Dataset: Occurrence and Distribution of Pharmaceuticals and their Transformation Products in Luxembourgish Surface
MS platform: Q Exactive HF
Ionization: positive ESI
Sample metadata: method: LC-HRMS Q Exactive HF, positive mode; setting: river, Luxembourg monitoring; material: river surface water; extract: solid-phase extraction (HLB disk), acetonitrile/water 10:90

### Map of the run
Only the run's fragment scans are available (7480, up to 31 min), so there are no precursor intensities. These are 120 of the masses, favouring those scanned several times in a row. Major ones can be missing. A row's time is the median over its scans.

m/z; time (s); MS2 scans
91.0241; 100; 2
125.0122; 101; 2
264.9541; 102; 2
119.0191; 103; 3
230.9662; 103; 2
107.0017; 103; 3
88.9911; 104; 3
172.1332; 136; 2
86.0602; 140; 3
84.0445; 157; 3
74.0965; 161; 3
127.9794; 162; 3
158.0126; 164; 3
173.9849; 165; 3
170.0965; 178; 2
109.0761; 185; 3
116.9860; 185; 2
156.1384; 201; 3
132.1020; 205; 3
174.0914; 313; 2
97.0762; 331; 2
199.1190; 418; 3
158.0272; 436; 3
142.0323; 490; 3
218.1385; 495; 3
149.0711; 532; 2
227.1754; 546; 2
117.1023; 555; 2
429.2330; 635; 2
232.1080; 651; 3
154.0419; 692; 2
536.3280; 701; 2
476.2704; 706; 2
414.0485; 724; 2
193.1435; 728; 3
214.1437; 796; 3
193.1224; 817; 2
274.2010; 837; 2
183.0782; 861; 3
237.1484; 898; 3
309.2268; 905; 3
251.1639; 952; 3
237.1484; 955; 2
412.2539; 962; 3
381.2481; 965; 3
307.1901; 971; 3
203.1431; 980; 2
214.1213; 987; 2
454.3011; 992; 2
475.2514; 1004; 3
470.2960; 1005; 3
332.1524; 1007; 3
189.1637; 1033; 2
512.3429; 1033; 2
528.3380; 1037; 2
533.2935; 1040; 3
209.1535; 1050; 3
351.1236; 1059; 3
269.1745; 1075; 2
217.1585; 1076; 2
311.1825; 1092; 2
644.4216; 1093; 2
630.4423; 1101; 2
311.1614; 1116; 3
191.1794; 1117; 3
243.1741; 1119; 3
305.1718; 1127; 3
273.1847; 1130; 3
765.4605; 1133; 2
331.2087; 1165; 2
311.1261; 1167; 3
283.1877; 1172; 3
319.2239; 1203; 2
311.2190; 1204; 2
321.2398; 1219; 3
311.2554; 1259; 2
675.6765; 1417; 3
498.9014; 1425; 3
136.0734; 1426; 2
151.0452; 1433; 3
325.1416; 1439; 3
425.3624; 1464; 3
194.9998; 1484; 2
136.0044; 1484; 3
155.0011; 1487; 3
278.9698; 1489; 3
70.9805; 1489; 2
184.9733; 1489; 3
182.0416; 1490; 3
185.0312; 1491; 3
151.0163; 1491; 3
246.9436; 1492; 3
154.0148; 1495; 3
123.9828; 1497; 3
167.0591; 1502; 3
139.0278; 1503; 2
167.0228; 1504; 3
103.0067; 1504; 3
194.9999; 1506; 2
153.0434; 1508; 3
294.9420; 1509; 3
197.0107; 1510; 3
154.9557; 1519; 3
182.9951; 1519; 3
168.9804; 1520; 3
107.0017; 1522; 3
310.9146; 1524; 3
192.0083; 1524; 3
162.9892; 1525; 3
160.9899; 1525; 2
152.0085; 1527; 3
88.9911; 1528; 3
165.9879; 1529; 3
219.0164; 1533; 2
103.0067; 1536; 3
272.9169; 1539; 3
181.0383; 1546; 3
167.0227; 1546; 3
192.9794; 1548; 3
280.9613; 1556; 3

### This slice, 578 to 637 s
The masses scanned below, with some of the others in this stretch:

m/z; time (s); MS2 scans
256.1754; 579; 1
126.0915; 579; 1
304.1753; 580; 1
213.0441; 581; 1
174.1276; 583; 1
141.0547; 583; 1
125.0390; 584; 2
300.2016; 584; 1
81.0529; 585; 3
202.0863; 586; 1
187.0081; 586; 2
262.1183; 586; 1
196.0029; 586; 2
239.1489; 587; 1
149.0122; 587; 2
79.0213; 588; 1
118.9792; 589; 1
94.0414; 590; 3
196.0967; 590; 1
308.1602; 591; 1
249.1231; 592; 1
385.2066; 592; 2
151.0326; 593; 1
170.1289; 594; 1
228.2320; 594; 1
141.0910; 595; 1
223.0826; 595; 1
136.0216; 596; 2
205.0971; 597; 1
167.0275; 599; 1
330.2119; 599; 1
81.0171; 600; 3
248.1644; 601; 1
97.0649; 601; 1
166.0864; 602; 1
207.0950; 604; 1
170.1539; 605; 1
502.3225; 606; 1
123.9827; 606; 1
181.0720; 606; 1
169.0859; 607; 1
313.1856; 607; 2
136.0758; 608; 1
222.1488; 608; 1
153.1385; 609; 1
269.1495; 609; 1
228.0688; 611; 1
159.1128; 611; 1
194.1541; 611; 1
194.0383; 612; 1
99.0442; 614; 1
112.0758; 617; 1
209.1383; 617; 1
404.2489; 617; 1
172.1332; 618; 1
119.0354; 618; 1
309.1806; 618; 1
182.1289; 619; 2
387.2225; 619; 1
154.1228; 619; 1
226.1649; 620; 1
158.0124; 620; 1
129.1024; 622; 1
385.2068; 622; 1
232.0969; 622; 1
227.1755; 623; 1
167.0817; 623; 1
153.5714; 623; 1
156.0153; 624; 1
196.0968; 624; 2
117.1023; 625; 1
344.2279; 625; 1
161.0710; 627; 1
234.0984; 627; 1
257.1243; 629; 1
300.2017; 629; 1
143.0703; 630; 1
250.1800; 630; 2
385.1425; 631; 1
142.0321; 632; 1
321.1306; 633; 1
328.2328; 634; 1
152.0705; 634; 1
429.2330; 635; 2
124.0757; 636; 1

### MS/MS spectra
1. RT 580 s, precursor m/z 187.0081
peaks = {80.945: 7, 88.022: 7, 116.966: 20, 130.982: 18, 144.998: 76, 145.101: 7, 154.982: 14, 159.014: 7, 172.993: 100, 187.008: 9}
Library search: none. No confident formula. Mass differences fit CH4O to 154.982, C2H2O to 144.998.

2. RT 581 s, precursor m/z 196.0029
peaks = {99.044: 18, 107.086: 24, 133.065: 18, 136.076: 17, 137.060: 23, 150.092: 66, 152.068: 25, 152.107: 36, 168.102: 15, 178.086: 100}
Likely iron adduct ion: FeC4H12O5+. A better scan would help confirm this. Estimated probability 0.95.

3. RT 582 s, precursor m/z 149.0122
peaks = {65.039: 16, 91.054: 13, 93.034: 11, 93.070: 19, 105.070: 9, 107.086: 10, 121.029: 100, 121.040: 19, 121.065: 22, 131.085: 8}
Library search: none. No confident formula.

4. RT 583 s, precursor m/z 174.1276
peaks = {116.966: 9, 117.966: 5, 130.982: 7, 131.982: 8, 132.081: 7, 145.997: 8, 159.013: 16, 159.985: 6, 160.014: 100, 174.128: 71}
Tentative composition C12H16N+. Another ion of the same compound would help confirm this. Much of the strong signal is not assigned to this ion.

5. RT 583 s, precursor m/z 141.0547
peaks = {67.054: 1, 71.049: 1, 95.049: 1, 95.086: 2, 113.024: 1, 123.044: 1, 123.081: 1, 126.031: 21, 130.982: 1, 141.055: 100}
C7H9O3+; most likely C7H8O3 as [M+H]+. No structure assigned. Estimated probability 1.00.
Structure candidates for C7H8O3 [M+H]+, most likely first: 0.38 Ethyl maltol, CCc1occc(=O)c1O; 0.09 3-ethyl-5-hydroxypyran-4-one, CCc1cocc(O)c1=O; 0.05 2,6-dihydroxy-4-methylcyclohexa-2,5-dien-1-one, CC1C=C(O)C(=O)C(O)=C1; 0.04 3-Methoxycatechol, COc1cccc(O)c1O; 0.44 none of these
Peak assignments: 71.049: C4H7O+ (loss of C3H2O2); 95.049: C6H7O+ (loss of CH2O2); 123.044: C7H7O2+ (loss of H2O); 126.031: C6H6O3+•; 141.055: C7H9O3+ (precursor)

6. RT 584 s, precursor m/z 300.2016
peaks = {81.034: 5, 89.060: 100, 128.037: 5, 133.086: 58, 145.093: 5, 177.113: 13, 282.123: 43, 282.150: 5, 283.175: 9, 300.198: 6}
[M+NH4]+ of C12H26O7, probably Hexaethylene glycol, OCCOCCOCCOCCOCCOCCO. Estimated probability 0.84. Likely class: Organooxygen compounds. A better scan would help confirm this.
Structure candidates for C12H26O7 [M+NH4]+, most likely first: 0.84 Hexaethylene glycol, OCCOCCOCCOCCOCCOCCO; 0.16 none of these
Peak assignments: 81.034: C5H5O+; 89.060: C4H9O2+ (*CCOCCO); 133.086: C6H13O3+ (*CCOCCOCCO); 283.175: C12H27O7+ (loss of NH3)

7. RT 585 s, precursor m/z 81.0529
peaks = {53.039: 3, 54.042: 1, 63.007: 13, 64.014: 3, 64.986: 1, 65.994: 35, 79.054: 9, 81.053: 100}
Tentative composition C5H6N+. What was isolated is the M+1 isotope of that ion.

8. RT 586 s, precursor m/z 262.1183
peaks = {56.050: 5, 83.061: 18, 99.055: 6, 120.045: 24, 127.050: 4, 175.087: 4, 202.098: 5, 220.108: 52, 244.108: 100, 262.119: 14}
C13H16N3O3+; most likely C13H15N3O3 as [M+H]+. No structure assigned. Estimated probability 0.99.
Structure candidates for C13H15N3O3 [M+H]+, most likely first: 0.12 CC(=O)Nc1c(C)n(C)n(-c2cccc(O)c2)c1=O (in silico); 0.05 CC(=O)Nc1c(C)n(C)n(-c2ccccc2O)c1=O (in silico); 0.83 none of these
Peak assignments: 56.050: C3H6N+; 83.061: C4H7N2+ (loss of C9H9NO3); 99.055: C4H7N2O+ (loss of C9H9NO2); 120.045: C7H6NO+ (loss of C6H10N2O2); 127.050: C5H7N2O2+ (loss of C8H9NO); 175.087: C10H11N2O+ (loss of C3H5NO2); 202.098: C11H12N3O+ (loss of C2H4O2); 220.108: C11H14N3O2+ (loss of C2H2O); 244.108: C13H14N3O2+ (loss of H2O); 262.119: C13H16N3O3+ (precursor)

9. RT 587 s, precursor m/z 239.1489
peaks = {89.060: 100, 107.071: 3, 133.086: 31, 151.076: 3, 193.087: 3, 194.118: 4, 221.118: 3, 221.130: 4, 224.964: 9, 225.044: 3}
Tentatively pentaethylene glycol, OCCOCCOCCOCCOCCO (C10H22O6, [M+H]+). Estimated probability 0.60.
Structure candidates for C10H22O6 [M+H]+, most likely first: 0.60 pentaethylene glycol, OCCOCCOCCOCCOCCO; 0.03 4-[2-[2-(2-hydroxyethoxy)ethoxy]ethoxy]butane-1,3-diol, OCCOCCOCCOCC(O)CCO; 0.37 none of these
Peak assignments: 89.060: C4H9O2+ (loss of C6H14O4); 133.086: C6H13O3+ (loss of C4H10O3)

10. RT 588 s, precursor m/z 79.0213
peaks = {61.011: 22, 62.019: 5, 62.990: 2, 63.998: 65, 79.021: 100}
[M+H]+ of C2H6OS: Dimethyl sulfoxide, C[S+](C)[O-]. Estimated probability 0.90.
Structure candidates for C2H6OS [M+H]+, most likely first: 0.90 Dimethyl sulfoxide, C[S+](C)[O-]; 0.10 none of these
Peak assignments: 61.011: C2H5S+ (loss of H2O); 79.021: C2H7OS+ (precursor)

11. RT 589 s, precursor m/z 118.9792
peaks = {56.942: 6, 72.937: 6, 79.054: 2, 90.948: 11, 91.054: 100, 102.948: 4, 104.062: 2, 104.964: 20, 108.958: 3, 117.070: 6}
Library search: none. No confident formula. Mass differences fit C2H4 to 90.948.

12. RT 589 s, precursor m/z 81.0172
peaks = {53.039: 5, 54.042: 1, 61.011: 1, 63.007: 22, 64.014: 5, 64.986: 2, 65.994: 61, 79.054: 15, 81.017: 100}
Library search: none. No confident formula. Mass differences fit H2O to 63.007.

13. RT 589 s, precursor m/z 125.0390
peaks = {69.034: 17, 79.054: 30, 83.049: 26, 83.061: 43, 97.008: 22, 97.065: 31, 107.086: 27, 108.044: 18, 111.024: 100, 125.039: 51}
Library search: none. No confident formula. Mass differences fit C2H4 to 97.008.

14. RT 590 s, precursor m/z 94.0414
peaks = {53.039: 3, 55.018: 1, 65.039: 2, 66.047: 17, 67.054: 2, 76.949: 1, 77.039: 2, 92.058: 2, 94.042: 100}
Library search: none. No confident formula. Mass differences fit CO to 66.047. Fragments with one fitting formula: 77.039 C6H5+, 65.039 C5H5+, 53.039 C4H5+.

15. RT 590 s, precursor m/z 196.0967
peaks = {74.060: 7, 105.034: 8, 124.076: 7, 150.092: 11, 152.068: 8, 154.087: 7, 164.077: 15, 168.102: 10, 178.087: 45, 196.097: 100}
C10H14NO3+; most likely C10H13NO3 as [M+H]+. No structure assigned. Estimated probability 0.72.
Peak assignments: 74.060: C3H8NO+ (loss of C7H6O2); 105.034: C7H5O+ (loss of C3H9NO2); 124.076: C7H10NO+ (loss of C3H4O2); 150.092: C9H12NO+ (loss of CH2O2); 154.087: C8H12NO2+ (loss of C2H2O); 168.102: C9H14NO2+ (loss of CO); 178.087: C10H12NO2+ (loss of H2O); 196.097: C10H14NO3+ (precursor)

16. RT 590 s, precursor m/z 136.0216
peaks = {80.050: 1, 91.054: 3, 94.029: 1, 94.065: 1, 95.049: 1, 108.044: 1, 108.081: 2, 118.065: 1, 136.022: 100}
Tentative composition C7H6NS+.

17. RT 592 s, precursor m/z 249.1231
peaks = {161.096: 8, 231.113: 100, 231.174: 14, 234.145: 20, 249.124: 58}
C13H17N2O3+; most likely C13H16N2O3 as [M+H]+. No structure assigned. Estimated probability 0.75.
Structure candidates for C13H16N2O3 [M+H]+, most likely first: 0.08 COc1ccc(C(O)c2nccn2C)cc1OC; 0.03 1-(2,4-dimethoxyphenyl)-2-(1H-imidazol-2-yl)ethanol, COc1ccc(C(O)Cc2ncc[nH]2)c(OC)c1; 0.89 none of these
Peak assignments: 161.096: C11H13O+ (loss of C2H4N2O2); 231.113: C13H15N2O2+ (loss of H2O); 249.124: C13H17N2O3+ (precursor)

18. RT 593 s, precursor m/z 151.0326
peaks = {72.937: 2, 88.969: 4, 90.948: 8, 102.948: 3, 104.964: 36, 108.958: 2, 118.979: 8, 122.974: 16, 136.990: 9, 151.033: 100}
Likely inorganic or metal-containing ion. Estimated probability 0.80.

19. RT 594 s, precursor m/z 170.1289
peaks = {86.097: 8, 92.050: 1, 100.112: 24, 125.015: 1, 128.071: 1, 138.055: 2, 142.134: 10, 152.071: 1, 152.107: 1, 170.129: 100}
C8H16N3O+; most likely C8H15N3O as [M+H]+. No structure assigned. Estimated probability 0.86.
Peak assignments: 86.097: C5H12N+ (loss of C3H4N2O); 92.050: C6H6N+; 100.112: C6H14N+ (loss of C2H2N2O); 142.134: C7H16N3+ (loss of CO); 170.129: C8H16N3O+ (precursor)

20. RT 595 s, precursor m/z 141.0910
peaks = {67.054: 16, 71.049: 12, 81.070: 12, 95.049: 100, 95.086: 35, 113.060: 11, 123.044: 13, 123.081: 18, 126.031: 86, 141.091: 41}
C8H13O2+; most likely C8H12O2 as [M+H]+. No structure assigned. Estimated probability 0.82.
Peak assignments: 67.054: C5H7+ (loss of C3H6O2); 71.049: C4H7O+ (loss of C4H6O); 81.070: C6H9+ (loss of C2H4O2); 95.049: C6H7O+ (loss of C2H6O); 95.086: C7H11+ (loss of CH2O2); 113.060: C6H9O2+ (loss of C2H4); 123.081: C8H11O+ (loss of H2O); 141.091: C8H13O2+ (precursor)

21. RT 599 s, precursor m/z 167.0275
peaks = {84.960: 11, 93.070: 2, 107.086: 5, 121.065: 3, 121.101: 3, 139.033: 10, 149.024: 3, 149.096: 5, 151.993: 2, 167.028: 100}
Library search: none. No confident formula. Mass differences fit CO to 139.033.

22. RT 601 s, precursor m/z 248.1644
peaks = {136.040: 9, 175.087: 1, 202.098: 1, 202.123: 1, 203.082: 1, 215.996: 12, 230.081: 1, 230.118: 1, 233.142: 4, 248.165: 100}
Tentative composition C15H22NO2+.

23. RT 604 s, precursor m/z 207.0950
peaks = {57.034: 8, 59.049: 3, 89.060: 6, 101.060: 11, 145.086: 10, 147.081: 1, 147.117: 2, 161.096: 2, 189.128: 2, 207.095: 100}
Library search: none. No confident formula. Fragments with one fitting formula: 147.117 C11H15+.

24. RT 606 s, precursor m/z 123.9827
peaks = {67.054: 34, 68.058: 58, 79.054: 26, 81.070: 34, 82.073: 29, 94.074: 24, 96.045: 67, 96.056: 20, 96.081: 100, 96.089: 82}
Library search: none. No confident formula.

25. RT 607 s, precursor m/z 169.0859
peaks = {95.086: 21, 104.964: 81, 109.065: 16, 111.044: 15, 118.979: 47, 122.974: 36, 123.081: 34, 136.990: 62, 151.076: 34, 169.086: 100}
C9H13O3+; most likely C9H12O3 as [M+H]+. No structure assigned.

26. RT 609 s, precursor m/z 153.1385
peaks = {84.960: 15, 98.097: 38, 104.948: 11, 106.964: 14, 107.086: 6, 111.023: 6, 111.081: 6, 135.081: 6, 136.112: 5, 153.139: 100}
Tentative composition C9H17N2+.

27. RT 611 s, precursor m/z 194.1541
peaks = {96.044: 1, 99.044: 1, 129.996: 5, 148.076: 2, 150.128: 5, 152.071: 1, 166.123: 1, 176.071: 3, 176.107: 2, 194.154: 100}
The ion is C12H20NO+.

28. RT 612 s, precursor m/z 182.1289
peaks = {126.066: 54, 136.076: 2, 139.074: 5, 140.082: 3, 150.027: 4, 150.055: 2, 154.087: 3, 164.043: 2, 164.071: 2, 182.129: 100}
Tentative composition C9H16N3O+. Estimated probability 0.68.
Peak assignments: 126.066: C5H8N3O+ (loss of C4H8); 140.082: C6H10N3O+ (loss of C3H6); 182.129: C9H16N3O+ (precursor)

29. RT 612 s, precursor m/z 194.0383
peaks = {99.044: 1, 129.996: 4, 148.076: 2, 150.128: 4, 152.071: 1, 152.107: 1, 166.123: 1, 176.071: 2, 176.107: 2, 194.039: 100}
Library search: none. No confident formula.

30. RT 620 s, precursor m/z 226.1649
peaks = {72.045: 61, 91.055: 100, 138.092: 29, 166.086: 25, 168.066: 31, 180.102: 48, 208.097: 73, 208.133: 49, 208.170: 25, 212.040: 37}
Tentative composition C9H24NO5+. A better scan would help confirm this.

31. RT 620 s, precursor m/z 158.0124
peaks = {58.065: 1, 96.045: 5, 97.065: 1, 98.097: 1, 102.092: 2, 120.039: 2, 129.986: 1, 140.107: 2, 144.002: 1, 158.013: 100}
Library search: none. No confident formula.

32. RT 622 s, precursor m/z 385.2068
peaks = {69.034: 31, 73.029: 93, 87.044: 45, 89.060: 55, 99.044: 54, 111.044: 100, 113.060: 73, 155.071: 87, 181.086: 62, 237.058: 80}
C16H33O10+; most likely C16H32O10 as [M+H]+. No structure assigned. Estimated probability 0.89.
Peak assignments: 69.034: C4H5O+; 73.029: C3H5O2+; 87.044: C4H7O2+; 89.060: C4H9O2+; 99.044: C5H7O2+; 111.044: C6H7O2+; 113.060: C6H9O2+; 155.071: C8H11O3+; 181.086: C10H13O3+

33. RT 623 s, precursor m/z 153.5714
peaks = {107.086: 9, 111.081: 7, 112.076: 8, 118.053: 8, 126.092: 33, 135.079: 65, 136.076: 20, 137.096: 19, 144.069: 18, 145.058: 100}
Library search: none. No confident formula.

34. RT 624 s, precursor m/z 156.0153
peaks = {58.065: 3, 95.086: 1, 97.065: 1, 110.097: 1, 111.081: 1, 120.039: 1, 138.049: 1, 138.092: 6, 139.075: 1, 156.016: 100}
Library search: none. No confident formula. Mass differences fit HCl to 120.039.

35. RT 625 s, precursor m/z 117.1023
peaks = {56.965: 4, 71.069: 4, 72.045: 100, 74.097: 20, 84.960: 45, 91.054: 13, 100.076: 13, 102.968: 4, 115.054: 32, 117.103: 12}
Tentatively 1,1-diethylurea, CCN(CC)C(N)=O or a related isomer (C5H12N2O, [M+H]+). Estimated probability 0.51.
Structure candidates for C5H12N2O [M+H]+, most likely first: 0.42 1,1-diethylurea, CCN(CC)C(N)=O; 0.58 none of these
Peak assignments: 72.045: C3H6NO+ (loss of C2H7N); 74.097: C4H12N+ (loss of HNCO); 100.076: C5H10NO+ (loss of NH3); 117.103: C5H13N2O+ (precursor)

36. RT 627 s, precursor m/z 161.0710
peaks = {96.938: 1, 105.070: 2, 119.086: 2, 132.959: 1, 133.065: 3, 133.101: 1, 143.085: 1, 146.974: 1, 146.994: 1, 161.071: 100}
Tentative composition C9H9N2O+.

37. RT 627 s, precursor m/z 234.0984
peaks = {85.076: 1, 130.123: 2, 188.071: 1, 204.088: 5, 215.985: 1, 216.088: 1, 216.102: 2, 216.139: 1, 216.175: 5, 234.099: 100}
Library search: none. No confident formula. Mass differences fit H2O to 216.088, CH2O to 204.088. Fragments with one fitting formula: 130.123 C7H16NO+, 85.076 C4H9N2+.

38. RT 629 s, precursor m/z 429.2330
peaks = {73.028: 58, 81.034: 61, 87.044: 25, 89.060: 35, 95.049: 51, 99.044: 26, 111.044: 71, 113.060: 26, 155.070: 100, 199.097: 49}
C18H37O11+; most likely C18H36O11 as [M+H]+. No structure assigned. Estimated probability 0.81.
Peak assignments: 73.028: C3H5O2+; 81.034: C5H5O+; 87.044: C4H7O2+; 89.060: C4H9O2+; 95.049: C6H7O+; 99.044: C5H7O2+; 111.044: C6H7O2+; 113.060: C6H9O2+; 155.070: C8H11O3+; 199.097: C10H15O4+

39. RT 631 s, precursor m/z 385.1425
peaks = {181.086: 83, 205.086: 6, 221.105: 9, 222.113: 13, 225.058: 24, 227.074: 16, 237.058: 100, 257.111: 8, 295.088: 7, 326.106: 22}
C17H25N2O6S+; most likely C17H24N2O6S as [M+H]+. No structure assigned. Estimated probability 0.70.
Peak assignments: 181.086: C10H13O3+; 205.086: C12H13O3+ (loss of C5H12N2O3S); 222.113: C12H16NO3+ (loss of C5H9NO3S); 225.058: C11H13O3S+ (loss of C6H12N2O3); 227.074: C11H15O3S+ (loss of C6H10N2O3); 237.058: C12H13O3S+ (loss of C5H12N2O3); 257.111: C15H17N2S+; 326.106: C15H20NO5S+ (loss of C2H5NO)

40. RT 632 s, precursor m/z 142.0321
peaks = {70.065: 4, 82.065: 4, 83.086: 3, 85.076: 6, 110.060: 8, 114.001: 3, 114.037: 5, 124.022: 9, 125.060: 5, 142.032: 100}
C6H8NOS+; most likely C6H7NOS as [M+H]+. No structure assigned. Estimated probability 0.84.
Structure candidates for C6H7NOS [M+H]+, most likely first: 0.08 CC(=O)C1=CSC=CN1 (in silico); 0.07 1-hydroxy-3-methylpyridine-4-thione, Cc1cn(O)ccc1=S; 0.04 4-prop-2-enyl-1,2-thiazol-3-one, C=CCc1cs[nH]c1=O; 0.81 none of these
Peak assignments: 70.065: C4H8N+ (loss of C2OS); 82.065: C5H8N+ (loss of COS); 110.060: C6H8NO+ (loss of S); 114.001: C4H4NOS+ (loss of C2H4); 114.037: C5H8NS+ (loss of CO); 124.022: C6H6NS+ (loss of H2O); 142.032: C6H8NOS+ (precursor)

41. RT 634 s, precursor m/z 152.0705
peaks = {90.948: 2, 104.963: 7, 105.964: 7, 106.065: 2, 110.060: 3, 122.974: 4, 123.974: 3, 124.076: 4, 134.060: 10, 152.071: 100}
The ion is C8H10NO2+.

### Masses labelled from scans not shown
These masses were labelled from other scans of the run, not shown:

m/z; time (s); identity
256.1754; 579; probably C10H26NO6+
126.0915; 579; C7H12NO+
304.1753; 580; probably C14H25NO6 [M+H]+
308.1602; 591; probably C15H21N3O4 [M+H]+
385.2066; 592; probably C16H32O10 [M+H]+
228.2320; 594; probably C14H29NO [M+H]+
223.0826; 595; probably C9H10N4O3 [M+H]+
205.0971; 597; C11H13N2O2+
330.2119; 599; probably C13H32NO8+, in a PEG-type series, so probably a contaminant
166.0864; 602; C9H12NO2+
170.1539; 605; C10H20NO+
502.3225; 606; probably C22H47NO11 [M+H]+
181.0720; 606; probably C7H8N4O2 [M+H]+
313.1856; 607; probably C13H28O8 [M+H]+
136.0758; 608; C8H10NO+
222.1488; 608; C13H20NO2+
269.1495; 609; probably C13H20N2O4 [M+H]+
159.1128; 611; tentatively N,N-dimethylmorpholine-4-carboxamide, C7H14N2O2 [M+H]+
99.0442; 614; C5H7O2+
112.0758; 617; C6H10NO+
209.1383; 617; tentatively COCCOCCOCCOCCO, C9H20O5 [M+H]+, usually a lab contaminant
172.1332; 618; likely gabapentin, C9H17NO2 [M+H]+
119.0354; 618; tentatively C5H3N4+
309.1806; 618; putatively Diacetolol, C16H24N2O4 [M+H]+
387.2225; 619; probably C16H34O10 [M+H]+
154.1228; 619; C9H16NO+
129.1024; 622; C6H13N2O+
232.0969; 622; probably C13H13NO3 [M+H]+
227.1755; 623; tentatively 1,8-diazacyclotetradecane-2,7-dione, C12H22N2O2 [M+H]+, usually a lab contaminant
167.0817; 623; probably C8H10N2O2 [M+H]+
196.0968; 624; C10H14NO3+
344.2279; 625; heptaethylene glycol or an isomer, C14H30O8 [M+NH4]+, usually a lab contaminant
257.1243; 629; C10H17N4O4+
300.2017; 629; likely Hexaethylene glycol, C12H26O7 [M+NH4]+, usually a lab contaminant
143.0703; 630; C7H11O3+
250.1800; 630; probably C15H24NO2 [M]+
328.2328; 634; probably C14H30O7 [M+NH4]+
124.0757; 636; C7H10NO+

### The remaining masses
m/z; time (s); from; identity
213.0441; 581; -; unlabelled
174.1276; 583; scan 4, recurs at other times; tentatively C12H16N+ (the spectrum may be mixed) (perhaps background, or a peak's tail)
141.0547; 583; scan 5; probably C7H8O3 [M+H]+
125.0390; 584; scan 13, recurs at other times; unlabelled (perhaps background, or a peak's tail)
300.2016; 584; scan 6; likely Hexaethylene glycol, C12H26O7 [M+NH4]+, usually a lab contaminant
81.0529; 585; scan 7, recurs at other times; perhaps an isotope peak of C5H6N+ (perhaps background, or a peak's tail)
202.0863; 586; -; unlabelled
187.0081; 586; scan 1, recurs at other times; unlabelled (perhaps background, or a peak's tail)
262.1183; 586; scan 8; probably C13H15N3O3 [M+H]+
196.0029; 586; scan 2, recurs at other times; probably an iron adduct ion (perhaps background, or a peak's tail)
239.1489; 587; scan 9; tentatively pentaethylene glycol, C10H22O6 [M+H]+, usually a lab contaminant
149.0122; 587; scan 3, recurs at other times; unlabelled (perhaps background, or a peak's tail)
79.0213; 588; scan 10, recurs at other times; Dimethyl sulfoxide, C2H6OS [M+H]+, usually a lab contaminant (perhaps background, or a peak's tail)
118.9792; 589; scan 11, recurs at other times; unlabelled (perhaps background, or a peak's tail)
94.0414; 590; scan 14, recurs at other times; unlabelled (perhaps background, or a peak's tail)
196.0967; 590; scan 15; probably C10H13NO3 [M+H]+
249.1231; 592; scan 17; probably C13H16N2O3 [M+H]+
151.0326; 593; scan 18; probably an inorganic or metal-containing ion
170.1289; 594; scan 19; probably C8H15N3O [M+H]+
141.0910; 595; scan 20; probably C8H12O2 [M+H]+
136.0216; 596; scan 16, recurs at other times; tentatively C7H6NS+ (perhaps background, or a peak's tail)
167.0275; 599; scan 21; unlabelled
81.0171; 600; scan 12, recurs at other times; unlabelled (perhaps background, or a peak's tail)
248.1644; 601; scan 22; tentatively C15H22NO2+
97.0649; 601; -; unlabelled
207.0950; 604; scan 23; unlabelled
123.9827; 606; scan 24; unlabelled
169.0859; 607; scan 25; probably C9H12O3 [M+H]+
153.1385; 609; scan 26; tentatively C9H17N2+
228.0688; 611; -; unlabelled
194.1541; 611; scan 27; probably C12H20NO+
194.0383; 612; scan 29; unlabelled
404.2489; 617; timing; probably [M+NH4]+ of the molecule that gives 387.2225 (C16H34O10)
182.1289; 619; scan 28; tentatively C9H16N3O+
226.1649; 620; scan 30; tentatively C9H24NO5+
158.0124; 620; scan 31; unlabelled
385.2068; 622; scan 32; probably C16H32O10 [M+H]+
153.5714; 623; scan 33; unlabelled
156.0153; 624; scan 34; unlabelled
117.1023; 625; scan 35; tentatively 1,1-diethylurea or an isomer, C5H12N2O [M+H]+, usually a lab contaminant
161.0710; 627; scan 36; tentatively C9H9N2O+
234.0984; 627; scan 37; unlabelled
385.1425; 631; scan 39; probably C17H24N2O6S [M+H]+
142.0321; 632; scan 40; probably C6H7NOS [M+H]+
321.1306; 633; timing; probably [M+K]+ of the molecule that gives 300.2017 (likely Hexaethylene glycol), usually a lab contaminant
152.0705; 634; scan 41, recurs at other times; probably C8H10NO2+ (perhaps background, or a peak's tail)
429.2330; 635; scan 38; probably C18H36O11 [M+H]+

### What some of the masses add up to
- At 619 s, 2 masses probably come from one molecule, C16H34O10: 387.2225 [M+H]+ and 404.2489 [M+NH4]+.
- At 629 s, 2 masses probably come from one molecule, likely Hexaethylene glycol (C12H26O7), usually a lab contaminant: 300.2017 [M+NH4]+ and 321.1306 [M+K]+.